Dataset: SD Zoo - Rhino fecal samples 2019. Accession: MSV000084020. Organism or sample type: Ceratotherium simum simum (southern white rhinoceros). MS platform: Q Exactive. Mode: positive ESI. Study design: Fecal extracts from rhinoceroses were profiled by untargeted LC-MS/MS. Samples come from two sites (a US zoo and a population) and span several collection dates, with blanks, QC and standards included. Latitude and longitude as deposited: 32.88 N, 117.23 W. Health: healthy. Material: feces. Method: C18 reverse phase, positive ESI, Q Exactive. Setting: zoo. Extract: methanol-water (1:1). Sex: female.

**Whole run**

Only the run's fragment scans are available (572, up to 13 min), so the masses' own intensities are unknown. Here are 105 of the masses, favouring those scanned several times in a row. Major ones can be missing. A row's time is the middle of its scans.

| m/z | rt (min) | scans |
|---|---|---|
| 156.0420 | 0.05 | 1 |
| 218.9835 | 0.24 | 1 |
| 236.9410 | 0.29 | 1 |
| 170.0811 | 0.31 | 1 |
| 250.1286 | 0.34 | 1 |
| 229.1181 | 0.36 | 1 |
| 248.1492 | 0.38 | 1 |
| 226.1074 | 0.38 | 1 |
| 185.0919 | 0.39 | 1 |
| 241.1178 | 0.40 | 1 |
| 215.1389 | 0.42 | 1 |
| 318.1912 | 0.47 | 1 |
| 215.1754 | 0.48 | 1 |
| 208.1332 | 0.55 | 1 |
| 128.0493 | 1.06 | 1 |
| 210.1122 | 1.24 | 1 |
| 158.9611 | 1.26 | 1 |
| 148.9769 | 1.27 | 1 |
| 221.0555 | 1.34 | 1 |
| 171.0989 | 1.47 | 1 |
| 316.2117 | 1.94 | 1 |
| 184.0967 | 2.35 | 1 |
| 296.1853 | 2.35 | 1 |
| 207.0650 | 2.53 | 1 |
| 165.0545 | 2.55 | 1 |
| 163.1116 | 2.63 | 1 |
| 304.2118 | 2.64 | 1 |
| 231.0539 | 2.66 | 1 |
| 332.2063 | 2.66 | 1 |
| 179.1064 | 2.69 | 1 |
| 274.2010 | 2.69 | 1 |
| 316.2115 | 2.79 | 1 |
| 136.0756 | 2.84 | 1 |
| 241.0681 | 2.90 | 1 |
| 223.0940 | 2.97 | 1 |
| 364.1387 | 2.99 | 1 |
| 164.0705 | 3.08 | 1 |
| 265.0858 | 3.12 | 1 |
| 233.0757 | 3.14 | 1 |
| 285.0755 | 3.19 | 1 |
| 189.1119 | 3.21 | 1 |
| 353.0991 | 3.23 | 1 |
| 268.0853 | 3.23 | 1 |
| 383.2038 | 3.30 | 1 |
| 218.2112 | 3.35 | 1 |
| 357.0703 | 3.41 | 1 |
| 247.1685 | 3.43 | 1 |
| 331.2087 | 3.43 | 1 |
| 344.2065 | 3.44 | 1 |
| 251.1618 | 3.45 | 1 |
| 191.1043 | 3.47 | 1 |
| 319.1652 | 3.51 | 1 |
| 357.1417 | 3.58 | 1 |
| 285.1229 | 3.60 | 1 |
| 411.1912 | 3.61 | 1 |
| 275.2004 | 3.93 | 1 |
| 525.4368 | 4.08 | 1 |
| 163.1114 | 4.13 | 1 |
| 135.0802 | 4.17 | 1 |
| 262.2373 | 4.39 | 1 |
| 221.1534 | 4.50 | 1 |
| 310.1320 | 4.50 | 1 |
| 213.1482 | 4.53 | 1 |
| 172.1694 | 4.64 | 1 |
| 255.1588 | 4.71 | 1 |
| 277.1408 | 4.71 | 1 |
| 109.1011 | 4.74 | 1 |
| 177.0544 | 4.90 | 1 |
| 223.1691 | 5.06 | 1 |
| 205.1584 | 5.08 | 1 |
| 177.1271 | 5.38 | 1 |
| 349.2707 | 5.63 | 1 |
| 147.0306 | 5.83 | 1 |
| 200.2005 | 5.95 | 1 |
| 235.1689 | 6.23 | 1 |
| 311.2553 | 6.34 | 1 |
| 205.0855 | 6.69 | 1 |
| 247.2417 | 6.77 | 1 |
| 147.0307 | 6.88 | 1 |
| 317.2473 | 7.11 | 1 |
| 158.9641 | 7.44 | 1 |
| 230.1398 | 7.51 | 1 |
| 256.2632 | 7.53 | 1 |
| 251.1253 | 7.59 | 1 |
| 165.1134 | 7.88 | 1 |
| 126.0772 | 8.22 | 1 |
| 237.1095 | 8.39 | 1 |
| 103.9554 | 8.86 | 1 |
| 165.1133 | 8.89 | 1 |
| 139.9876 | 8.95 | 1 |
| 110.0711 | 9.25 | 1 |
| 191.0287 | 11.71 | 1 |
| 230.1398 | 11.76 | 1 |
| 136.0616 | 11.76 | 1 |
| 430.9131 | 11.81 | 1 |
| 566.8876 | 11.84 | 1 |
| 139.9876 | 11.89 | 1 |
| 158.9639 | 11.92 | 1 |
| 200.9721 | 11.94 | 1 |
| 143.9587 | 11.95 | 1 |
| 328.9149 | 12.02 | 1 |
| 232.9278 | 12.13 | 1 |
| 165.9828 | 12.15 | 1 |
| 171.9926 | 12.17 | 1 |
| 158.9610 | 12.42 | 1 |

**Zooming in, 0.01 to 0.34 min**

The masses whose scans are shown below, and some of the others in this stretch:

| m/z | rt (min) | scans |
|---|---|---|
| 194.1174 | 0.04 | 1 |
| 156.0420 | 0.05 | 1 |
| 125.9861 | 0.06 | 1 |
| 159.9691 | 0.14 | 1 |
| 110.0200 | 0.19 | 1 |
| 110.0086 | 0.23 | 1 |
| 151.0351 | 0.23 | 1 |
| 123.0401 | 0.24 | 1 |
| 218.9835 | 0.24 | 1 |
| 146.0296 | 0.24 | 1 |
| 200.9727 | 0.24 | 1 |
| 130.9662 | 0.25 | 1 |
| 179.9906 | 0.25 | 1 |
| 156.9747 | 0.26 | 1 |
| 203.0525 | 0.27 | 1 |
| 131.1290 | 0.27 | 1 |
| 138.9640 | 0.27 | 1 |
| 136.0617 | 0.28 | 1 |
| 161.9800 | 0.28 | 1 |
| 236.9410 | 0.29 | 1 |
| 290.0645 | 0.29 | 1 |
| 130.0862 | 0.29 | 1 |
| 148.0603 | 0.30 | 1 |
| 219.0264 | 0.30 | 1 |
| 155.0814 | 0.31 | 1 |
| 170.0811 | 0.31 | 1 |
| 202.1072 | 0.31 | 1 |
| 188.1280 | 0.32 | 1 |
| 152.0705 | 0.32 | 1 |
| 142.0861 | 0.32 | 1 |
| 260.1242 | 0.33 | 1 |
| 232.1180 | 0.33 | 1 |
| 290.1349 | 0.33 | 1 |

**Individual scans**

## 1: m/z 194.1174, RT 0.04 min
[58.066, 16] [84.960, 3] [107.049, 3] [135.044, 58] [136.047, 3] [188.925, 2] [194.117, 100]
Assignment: Precursor loses C3H9N to 135.044. Assigned product ions: 135.044 C8H7O2+, 107.049 C7H7O+, 58.066 C3H8N+. [M]+ of C11H16NO2; best candidate, uncertain: (4-carboxyphenyl)methyl-trimethylazanium, C[N+](C)(C)Cc1ccc(C(=O)O)cc1.
Structure candidates for C11H16NO2 [M]+, most likely first:
- (4-carboxyphenyl)methyl-trimethylazanium, C[N+](C)(C)Cc1ccc(C(=O)O)cc1: 57%
- (3-carboxyphenyl)methyl-trimethylazanium, C[N+](C)(C)Cc1cccc(C(=O)O)c1: 6%
- other: 37%

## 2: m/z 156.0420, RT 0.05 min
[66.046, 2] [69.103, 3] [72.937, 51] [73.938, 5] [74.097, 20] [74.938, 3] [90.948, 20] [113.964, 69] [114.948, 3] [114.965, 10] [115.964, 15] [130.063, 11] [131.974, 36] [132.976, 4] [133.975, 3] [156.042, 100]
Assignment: Likely inorganic or metal-containing ion. A better scan would help confirm this.

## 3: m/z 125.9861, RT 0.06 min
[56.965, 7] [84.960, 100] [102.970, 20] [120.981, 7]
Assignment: Probably not a sample metabolite as such: calcium adduct ion, CaC3H4NO2+.

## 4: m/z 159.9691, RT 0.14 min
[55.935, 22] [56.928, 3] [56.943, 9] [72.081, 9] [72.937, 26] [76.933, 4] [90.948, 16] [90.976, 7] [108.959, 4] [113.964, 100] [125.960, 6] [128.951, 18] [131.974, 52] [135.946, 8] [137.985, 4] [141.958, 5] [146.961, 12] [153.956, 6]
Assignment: Likely inorganic or metal-containing ion.

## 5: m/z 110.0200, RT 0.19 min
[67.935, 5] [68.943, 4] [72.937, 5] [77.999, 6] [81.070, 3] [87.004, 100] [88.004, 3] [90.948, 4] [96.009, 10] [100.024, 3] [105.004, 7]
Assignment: Likely inorganic or metal-containing ion.

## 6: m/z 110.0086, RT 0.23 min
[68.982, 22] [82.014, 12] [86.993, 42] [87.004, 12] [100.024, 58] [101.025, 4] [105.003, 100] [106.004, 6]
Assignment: Probably not a sample metabolite as such: magnesium adduct ion, MgC3H4NO2+.

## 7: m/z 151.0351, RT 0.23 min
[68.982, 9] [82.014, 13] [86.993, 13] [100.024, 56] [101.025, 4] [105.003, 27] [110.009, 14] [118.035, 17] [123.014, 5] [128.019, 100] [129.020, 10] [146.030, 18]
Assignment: Probably not a sample metabolite as such: magnesium adduct ion, MgC5H7N2O2+.

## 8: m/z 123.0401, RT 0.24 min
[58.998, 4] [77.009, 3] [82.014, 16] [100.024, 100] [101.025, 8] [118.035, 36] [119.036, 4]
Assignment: Probably not a sample metabolite as such: magnesium adduct ion, MgC4H7N2O+.

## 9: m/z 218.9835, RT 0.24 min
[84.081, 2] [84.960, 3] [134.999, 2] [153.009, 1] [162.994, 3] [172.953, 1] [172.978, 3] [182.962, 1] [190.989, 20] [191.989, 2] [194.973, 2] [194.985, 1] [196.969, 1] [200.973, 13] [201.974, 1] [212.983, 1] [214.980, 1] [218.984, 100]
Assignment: Precursor loses H2O to 200.973, CO to 190.989, CH2O2 to 172.978. Ion formula probably C7H4N2NaO3S+. The call may need more than this one scan.

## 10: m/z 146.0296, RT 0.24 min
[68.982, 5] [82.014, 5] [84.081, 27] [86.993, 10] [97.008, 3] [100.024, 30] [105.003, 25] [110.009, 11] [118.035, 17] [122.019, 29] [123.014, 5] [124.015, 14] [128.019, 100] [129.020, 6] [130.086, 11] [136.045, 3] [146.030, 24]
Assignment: Probably not a sample metabolite as such: magnesium adduct ion, MgC3H8NO4+.

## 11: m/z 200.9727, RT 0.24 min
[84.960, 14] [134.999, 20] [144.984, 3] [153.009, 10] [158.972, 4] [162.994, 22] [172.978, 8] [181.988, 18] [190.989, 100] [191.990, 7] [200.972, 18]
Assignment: Probably not a sample metabolite as such: magnesium adduct ion, MgC8H3NO2S+.

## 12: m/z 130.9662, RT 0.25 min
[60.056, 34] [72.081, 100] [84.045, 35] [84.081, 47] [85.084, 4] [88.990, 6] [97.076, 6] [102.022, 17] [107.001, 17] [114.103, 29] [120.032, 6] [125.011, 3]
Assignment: Probably not a sample metabolite as such: iron adduct ion, FeC2H5NO2+. A better scan would help confirm this.

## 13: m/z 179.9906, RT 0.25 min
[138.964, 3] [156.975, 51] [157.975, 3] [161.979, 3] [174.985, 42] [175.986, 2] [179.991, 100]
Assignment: Likely inorganic or metal-containing ion.

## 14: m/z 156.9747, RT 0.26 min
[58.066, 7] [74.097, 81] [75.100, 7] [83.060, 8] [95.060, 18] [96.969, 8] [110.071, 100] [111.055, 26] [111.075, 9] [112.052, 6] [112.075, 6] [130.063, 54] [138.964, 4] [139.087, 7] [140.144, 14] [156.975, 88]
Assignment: No annotation.

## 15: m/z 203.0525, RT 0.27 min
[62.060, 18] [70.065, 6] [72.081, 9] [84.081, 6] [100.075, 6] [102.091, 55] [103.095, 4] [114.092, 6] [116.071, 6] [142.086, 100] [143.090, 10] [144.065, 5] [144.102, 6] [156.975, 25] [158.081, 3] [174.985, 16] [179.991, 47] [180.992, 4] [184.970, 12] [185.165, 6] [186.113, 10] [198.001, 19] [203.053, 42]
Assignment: Ion formula probably C6H12NaO6+. A better scan would help confirm this. Much of the strong signal is not assigned to this ion.

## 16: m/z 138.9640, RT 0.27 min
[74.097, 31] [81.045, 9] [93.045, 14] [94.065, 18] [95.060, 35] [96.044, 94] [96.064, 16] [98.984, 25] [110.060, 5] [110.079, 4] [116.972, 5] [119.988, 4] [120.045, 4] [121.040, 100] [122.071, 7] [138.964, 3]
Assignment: Not annotated.

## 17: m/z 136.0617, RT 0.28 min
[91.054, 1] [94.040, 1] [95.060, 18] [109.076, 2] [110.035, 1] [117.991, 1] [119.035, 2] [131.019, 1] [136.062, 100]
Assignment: Fragment formulas: 119.035 C5H3N4+, 94.040 C4H4N3+. Ion formula C5H6N5+; adduct and structure open.

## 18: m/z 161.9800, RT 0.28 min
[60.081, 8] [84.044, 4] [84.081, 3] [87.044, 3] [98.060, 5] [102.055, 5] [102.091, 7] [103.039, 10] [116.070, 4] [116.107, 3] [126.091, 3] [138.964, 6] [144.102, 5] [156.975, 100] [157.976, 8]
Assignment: Unassigned.

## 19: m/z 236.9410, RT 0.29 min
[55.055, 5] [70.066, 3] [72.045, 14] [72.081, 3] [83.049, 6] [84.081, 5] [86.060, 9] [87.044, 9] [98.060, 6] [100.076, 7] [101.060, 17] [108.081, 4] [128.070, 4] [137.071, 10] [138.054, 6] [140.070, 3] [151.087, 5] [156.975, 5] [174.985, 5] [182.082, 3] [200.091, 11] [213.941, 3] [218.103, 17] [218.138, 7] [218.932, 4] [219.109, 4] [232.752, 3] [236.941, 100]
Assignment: Likely inorganic or metal-containing ion. A better scan would help confirm this.

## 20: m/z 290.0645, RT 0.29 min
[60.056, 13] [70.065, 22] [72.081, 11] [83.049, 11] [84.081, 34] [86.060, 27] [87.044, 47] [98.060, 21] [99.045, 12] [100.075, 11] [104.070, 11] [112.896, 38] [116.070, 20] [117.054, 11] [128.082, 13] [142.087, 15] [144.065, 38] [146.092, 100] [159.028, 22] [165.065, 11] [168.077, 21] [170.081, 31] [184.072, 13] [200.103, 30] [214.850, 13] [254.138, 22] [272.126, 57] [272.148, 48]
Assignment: C10H13KN5O3+; most likely C10H13N5O3 as [M+K]+. No structure assigned. Another ion of the same compound would help confirm this.

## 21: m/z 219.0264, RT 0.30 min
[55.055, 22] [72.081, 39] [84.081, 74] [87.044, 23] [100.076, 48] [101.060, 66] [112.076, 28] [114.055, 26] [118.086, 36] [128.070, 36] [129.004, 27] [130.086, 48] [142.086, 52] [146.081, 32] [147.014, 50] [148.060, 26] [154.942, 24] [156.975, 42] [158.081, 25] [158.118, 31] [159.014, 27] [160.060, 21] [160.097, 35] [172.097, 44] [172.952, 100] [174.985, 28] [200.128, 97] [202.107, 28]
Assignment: Small ions: 114.055 C5H8NO2+.

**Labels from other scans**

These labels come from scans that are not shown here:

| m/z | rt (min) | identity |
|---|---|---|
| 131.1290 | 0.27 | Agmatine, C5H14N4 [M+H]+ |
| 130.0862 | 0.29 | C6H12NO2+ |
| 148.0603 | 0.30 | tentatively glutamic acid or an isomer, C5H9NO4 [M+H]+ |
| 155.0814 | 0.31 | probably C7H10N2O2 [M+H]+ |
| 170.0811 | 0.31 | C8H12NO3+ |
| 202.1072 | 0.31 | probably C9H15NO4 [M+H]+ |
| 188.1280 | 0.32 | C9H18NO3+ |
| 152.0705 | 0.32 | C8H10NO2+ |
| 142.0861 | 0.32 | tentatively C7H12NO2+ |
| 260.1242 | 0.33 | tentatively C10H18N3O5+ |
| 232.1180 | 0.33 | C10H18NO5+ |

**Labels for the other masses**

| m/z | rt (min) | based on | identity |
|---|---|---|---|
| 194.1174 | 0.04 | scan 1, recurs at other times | tentatively (4-carboxyphenyl)methyl-trimethylazanium, C11H16NO2 [M]+, usually a lab contaminant (perhaps background, or a peak's tail) |
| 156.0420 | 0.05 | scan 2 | probably an inorganic or metal-containing ion |
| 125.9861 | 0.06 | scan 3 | probably a calcium adduct ion |
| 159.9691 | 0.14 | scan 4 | probably an inorganic or metal-containing ion |
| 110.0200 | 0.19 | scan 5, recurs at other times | probably an inorganic or metal-containing ion (perhaps background, or a peak's tail) |
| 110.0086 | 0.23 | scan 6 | probably a magnesium adduct ion |
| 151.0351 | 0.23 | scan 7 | probably a magnesium adduct ion |
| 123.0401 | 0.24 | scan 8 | probably a magnesium adduct ion |
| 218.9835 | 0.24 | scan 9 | tentatively C7H4N2NaO3S+ |
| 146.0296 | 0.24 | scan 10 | probably a magnesium adduct ion |
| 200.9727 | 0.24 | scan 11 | probably a magnesium adduct ion |
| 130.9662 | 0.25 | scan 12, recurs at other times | probably an iron adduct ion (perhaps background, or a peak's tail) |
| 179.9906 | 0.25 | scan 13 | probably an inorganic or metal-containing ion |
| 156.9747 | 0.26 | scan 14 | unassigned |
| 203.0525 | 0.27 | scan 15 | tentatively C6H12NaO6+ (the spectrum may be mixed) |
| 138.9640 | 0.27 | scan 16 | unassigned |
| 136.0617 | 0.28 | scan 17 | probably C5H6N5+ |
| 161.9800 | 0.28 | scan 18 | unassigned |
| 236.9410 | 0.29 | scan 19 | probably an inorganic or metal-containing ion |
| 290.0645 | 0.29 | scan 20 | probably C10H13N5O3 [M+K]+ |
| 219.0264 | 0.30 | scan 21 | unassigned |
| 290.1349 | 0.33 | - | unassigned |